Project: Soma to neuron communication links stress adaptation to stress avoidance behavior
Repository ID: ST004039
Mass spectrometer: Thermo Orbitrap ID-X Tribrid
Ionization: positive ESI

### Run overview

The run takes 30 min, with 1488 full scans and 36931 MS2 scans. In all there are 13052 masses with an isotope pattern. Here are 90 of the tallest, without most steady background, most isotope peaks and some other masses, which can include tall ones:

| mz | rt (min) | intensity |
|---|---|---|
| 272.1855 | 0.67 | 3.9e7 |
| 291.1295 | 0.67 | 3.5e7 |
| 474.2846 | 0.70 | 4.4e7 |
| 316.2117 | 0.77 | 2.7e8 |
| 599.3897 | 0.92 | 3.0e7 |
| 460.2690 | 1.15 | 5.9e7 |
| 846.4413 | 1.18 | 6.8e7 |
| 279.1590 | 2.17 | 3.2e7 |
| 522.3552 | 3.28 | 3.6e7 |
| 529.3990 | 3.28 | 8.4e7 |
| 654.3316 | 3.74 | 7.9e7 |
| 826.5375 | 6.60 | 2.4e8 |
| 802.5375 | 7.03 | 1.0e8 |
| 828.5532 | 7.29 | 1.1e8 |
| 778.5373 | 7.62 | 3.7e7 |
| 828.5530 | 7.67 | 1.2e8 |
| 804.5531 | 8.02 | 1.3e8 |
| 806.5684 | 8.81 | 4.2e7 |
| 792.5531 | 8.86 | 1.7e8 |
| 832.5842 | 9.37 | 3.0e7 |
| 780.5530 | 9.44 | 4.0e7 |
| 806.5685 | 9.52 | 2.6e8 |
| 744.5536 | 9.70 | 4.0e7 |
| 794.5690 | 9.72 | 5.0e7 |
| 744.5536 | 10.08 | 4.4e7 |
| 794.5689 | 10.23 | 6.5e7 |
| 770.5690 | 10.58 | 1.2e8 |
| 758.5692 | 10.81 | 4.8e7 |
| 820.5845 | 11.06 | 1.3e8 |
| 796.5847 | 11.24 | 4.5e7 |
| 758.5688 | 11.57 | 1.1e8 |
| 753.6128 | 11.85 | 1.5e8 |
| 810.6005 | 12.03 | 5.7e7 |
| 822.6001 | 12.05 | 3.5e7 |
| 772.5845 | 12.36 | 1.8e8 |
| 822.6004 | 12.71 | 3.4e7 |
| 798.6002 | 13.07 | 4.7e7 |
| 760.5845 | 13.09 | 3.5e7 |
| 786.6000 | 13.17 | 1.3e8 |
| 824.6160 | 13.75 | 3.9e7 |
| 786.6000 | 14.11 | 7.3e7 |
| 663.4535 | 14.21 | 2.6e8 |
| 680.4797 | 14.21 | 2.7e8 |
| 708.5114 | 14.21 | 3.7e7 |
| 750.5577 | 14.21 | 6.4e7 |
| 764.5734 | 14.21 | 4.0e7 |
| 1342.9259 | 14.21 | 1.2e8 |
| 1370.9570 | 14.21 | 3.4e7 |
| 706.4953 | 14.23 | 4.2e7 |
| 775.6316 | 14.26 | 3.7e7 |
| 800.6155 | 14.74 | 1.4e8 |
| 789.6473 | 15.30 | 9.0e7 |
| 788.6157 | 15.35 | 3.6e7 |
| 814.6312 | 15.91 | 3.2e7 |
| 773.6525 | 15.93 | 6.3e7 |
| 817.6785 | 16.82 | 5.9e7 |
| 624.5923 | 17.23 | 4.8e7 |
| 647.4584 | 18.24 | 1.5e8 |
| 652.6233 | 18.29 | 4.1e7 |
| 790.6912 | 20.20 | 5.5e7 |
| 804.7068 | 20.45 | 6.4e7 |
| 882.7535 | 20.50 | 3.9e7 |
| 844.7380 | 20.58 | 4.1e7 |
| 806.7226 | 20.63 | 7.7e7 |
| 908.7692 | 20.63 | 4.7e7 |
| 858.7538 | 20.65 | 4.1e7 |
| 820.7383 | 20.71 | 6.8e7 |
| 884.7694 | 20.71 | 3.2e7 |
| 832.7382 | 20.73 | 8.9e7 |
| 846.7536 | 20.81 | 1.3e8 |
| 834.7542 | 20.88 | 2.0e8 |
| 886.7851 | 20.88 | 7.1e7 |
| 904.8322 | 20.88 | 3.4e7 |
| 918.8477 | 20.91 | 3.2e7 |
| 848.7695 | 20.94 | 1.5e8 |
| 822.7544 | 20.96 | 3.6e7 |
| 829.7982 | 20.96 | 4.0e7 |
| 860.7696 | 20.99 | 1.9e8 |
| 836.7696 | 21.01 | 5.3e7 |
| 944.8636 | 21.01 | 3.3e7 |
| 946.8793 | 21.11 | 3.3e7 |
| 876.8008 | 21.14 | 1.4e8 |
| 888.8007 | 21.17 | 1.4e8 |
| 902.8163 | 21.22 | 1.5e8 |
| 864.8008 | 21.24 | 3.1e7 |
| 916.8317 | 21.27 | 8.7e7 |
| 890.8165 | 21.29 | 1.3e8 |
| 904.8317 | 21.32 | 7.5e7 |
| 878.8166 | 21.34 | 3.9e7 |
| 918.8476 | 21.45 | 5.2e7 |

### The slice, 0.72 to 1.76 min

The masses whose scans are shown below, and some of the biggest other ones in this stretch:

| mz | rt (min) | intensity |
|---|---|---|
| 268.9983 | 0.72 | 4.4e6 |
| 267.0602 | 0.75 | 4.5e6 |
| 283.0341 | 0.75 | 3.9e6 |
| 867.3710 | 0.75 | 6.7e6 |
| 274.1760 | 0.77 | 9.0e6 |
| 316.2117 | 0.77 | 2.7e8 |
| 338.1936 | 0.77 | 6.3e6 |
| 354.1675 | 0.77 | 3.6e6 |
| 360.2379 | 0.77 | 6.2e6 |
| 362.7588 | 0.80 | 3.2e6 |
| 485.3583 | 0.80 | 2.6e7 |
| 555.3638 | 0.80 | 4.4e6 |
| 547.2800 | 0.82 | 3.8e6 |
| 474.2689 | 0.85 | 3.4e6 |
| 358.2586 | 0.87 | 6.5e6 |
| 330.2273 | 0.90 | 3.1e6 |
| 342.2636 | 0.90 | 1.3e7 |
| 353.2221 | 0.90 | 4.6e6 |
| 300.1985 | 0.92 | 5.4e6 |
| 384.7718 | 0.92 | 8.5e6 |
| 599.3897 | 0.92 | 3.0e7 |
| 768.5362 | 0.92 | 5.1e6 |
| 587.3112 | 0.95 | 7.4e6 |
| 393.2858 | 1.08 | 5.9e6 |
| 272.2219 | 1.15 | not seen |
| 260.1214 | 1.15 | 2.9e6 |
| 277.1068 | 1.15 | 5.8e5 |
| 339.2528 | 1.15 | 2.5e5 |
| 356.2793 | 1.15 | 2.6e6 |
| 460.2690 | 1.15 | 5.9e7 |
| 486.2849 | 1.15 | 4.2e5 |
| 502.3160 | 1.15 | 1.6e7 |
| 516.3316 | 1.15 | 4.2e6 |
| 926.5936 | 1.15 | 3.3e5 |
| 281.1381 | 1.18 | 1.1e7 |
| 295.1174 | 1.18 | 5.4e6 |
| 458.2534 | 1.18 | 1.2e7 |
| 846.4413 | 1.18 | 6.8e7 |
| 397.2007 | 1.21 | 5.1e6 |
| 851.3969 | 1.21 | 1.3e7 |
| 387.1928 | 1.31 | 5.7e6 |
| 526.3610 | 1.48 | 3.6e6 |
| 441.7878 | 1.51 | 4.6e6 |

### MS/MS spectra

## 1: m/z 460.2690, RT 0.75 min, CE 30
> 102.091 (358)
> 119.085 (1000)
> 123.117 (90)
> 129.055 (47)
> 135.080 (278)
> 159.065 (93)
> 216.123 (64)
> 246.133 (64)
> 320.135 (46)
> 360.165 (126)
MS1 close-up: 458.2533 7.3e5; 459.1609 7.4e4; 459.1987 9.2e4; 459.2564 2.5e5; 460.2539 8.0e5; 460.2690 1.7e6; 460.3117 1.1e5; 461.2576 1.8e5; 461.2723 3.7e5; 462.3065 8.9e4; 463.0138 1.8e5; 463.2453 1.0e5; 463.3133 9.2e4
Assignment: Ranked ion formulas (unconfirmed): C26H38NO6+, score 0.87. Under C26H38NO6+: assigned product ions: 246.133 C11H20NO5+, 216.123 C10H18NO4+, 159.065 C7H11O4+, 135.080 C9H11O+, 129.055 C6H9O3+, 123.117 C9H15+, 119.085 C9H11+, 102.091 C5H12NO+.

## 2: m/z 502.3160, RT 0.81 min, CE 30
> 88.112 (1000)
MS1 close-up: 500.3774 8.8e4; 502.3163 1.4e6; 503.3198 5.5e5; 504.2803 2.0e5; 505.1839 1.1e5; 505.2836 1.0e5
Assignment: Level 4: C29H44NO6+.

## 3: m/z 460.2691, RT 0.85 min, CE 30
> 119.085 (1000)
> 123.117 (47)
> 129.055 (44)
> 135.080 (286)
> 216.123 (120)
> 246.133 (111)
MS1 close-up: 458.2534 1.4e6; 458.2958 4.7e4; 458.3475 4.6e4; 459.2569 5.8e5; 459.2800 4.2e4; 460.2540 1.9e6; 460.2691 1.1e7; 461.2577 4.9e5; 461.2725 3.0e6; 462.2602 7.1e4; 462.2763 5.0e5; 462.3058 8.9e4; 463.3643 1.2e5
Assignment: Formula only (level 4): ion C26H38NO6+; adduct uncertain.
Assigned peaks: 119.085: C9H11+ | 123.117: C9H15+ | 129.055: C6H9O3+ | 135.080: C9H11O+ | 216.123: C10H18NO4+ | 246.133: C11H20NO5+

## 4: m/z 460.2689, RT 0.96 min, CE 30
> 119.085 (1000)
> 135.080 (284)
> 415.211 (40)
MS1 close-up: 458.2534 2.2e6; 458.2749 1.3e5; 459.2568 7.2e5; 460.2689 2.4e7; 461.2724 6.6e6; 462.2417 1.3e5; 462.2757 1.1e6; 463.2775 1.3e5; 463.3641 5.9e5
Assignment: Level 4: C26H38NO6+.
Assigned peaks: 119.085: C9H11+ | 135.080: C9H11O+ | 415.211: C24H31O6+ (C2H7N lost)

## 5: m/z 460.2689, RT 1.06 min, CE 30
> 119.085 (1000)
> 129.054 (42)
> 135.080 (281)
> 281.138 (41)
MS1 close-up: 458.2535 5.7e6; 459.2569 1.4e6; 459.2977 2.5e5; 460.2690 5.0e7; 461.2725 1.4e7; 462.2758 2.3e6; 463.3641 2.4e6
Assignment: Formula only (level 4): ion C26H38NO6+; adduct uncertain.
Assigned peaks: 119.085: C9H11+ | 129.054: C6H9O3+ | 135.080: C9H11O+ | 281.138: C15H21O5+

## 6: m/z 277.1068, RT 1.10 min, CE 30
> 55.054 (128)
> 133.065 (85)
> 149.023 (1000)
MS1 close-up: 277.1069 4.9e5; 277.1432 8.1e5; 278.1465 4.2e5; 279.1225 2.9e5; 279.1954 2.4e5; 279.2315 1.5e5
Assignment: Composition C15H17O5+; not identified further. Likely class: Benzene and substituted derivatives.
Assigned peaks: 55.054: C4H7+ | 133.065: C9H9O+ | 149.023: C8H5O3+

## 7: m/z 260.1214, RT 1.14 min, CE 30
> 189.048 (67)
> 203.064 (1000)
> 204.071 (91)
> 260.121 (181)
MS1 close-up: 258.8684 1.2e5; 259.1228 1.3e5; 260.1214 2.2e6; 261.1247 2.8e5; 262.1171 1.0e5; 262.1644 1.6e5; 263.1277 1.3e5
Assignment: Ion C14H18N3S+; neutral C14H17N3S, RDBE 8; structure open.
Assigned peaks: 189.048: C10H9N2S+ (C4H9N lost) | 203.064: C11H11N2S+ (C3H7N lost) | 260.121: C14H18N3S+ precursor

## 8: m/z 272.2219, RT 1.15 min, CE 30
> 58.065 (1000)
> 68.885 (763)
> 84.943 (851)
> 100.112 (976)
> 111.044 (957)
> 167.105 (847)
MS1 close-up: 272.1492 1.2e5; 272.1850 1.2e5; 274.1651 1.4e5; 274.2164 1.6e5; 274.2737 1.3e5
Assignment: Composition C15H30NO3+; not identified further.
Assigned peaks: 58.065: C3H8N+ | 100.112: C6H14N+ | 111.044: C6H7O2+

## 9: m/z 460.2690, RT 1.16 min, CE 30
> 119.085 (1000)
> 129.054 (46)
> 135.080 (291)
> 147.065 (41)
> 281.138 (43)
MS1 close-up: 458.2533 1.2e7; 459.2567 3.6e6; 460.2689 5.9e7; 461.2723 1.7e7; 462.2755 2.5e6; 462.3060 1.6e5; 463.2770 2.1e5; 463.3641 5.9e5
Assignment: Level 4: C26H38NO6+.
Assigned peaks: 119.085: C9H11+ | 129.054: C6H9O3+ | 135.080: C9H11O+ | 147.065: C6H11O4+ | 281.138: C15H21O5+

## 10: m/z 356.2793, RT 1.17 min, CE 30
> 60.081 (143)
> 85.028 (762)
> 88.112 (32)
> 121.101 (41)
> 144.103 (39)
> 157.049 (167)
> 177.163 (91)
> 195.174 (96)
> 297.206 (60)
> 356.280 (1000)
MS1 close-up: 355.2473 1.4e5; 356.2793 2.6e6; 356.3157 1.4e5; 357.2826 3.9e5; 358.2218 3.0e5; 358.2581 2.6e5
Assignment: Lipid: CAR 13:1 (C20H37NO4, [M+H]+).
Assigned peaks: 60.081: C3H10N+ | 85.028: C4H5O2+ | 88.112: C5H14N+ | 121.101: C9H13+ | 144.103: C7H14NO2+ | 157.049: C7H9O4+ | 177.163: C13H21+ | 195.174: C13H23O+ | 297.206: C17H29O4+ (C3H9N lost) | 356.280: C20H38NO4+ precursor

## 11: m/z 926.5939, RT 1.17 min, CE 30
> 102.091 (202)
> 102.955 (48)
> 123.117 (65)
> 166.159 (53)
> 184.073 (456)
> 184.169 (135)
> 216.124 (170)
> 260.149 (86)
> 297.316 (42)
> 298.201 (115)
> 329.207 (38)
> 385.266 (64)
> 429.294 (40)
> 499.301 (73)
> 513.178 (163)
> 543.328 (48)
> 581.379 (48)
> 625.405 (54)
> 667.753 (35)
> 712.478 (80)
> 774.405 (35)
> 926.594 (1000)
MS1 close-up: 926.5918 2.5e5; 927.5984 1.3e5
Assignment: Small ions: 166.159 C11H20N+, 123.117 C9H15+, 102.091 C5H12NO+.

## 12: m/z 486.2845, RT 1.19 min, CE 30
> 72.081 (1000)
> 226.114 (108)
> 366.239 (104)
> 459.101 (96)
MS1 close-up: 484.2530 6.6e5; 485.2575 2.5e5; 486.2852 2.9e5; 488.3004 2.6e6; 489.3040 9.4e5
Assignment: Best ion formula, uncertain: C28H40NO6+.
Assigned peaks: 72.081: C4H10N+ | 366.239: C21H34O5+•

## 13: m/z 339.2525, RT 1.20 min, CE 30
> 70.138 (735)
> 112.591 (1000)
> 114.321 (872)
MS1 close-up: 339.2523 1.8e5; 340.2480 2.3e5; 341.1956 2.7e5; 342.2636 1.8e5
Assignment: Composition C20H35O4+; not identified further. This scan alone may not settle the call. Much of the strong signal is not assigned to this ion.

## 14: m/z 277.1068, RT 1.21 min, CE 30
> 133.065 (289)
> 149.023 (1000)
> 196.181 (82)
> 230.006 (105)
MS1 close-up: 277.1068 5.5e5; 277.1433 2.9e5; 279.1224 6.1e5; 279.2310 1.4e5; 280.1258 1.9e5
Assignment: Composition C15H17O5+; not identified further.
Assigned peaks: 133.065: C9H9O+ | 149.023: C8H5O3+

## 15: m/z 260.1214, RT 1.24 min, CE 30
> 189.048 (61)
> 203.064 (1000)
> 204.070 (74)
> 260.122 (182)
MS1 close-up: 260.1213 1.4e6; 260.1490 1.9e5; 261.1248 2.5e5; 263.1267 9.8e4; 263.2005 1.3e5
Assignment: Level 4: C14H18N3S+.
Assigned peaks: 189.048: C10H9N2S+ (C4H9N lost) | 203.064: C11H11N2S+ (C3H7N lost) | 260.122: C14H18N3S+ precursor

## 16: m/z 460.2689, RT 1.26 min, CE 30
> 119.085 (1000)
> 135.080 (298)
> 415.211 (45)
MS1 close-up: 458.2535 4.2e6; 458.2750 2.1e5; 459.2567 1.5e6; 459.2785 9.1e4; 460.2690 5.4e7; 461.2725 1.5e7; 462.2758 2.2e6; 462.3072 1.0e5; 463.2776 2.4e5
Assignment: The ion is best explained as C26H38NO6+.
Assigned peaks: 119.085: C9H11+ | 135.080: C9H11O+ | 415.211: C24H31O6+ (C2H7N lost)

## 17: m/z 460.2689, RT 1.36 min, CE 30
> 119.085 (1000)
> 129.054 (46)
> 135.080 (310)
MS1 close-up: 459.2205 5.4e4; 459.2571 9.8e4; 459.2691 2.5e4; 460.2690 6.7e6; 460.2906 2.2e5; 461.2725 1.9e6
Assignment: Precursor ion composition C26H38NO6+; no structure assigned.
Assigned peaks: 119.085: C9H11+ | 129.054: C6H9O3+ | 135.080: C9H11O+

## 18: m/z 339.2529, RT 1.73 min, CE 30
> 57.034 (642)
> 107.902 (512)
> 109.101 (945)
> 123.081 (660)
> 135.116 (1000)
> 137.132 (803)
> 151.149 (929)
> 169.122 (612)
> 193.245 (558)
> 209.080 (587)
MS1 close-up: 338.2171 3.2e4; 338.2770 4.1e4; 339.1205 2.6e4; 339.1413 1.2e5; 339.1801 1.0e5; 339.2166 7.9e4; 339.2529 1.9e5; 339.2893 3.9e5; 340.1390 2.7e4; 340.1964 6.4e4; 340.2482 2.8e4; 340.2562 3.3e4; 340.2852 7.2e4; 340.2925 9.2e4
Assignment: Composition C20H35O4+; not identified further.
Assigned peaks: 57.034: C3H5O+ | 109.101: C8H13+ | 123.081: C8H11O+ | 135.116: C10H15+ | 137.132: C10H17+ | 151.149: C11H19+ | 169.122: C10H17O2+

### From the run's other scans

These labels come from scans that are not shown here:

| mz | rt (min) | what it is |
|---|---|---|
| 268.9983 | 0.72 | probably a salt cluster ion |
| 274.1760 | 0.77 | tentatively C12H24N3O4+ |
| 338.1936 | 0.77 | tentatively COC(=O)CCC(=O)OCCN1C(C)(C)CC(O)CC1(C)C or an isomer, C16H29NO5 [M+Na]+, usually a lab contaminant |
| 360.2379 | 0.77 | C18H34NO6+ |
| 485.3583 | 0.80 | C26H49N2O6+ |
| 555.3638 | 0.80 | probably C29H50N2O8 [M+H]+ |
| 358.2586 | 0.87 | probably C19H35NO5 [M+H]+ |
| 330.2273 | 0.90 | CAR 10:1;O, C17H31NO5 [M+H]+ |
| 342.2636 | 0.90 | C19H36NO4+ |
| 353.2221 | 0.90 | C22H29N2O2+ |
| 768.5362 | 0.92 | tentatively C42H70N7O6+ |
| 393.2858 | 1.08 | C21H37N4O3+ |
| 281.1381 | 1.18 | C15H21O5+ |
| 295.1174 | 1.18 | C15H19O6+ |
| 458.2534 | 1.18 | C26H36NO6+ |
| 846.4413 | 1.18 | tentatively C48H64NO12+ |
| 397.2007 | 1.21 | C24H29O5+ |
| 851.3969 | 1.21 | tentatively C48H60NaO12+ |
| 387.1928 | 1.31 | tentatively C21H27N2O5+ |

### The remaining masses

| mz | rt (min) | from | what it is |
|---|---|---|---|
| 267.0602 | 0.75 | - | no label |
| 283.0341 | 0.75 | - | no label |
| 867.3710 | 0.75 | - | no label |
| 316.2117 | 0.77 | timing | probably [M+H]+ of the molecule that gives 338.1936 (tentatively COC(=O)CCC(=O)OCCN1C(C)(C)CC(O)CC1(C)C or an isomer), usually a lab contaminant |
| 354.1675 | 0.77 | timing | probably [M+K]+ of the molecule that gives 338.1936 (tentatively COC(=O)CCC(=O)OCCN1C(C)(C)CC(O)CC1(C)C or an isomer), usually a lab contaminant |
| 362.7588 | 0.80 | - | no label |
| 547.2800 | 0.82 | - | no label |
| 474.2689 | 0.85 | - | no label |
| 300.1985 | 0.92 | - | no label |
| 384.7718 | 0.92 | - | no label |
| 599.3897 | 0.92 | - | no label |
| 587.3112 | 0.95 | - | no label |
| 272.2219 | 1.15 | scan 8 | C15H30NO3+ (not in the survey scan, so doubtful) |
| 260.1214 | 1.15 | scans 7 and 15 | C14H18N3S+ |
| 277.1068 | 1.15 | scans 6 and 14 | C15H17O5+ |
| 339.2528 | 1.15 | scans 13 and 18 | probably C20H35O4+ (the spectrum may be mixed) |
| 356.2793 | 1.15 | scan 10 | CAR 13:1, C20H37NO4 [M+H]+ |
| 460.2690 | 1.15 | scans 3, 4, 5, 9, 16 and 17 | C26H38NO6+ |
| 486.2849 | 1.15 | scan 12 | tentatively C28H40NO6+ |
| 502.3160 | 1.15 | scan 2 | C29H44NO6+ |
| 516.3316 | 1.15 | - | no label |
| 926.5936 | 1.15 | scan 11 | no label |
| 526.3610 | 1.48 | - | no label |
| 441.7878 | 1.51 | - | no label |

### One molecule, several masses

- At 0.77 min, 3 masses probably come from one molecule, tentatively COC(=O)CCC(=O)OCCN1C(C)(C)CC(O)CC1(C)C or an isomer (C16H29NO5), usually a lab contaminant: 338.1936 [M+Na]+, 316.2117 [M+H]+ and 354.1675 [M+K]+.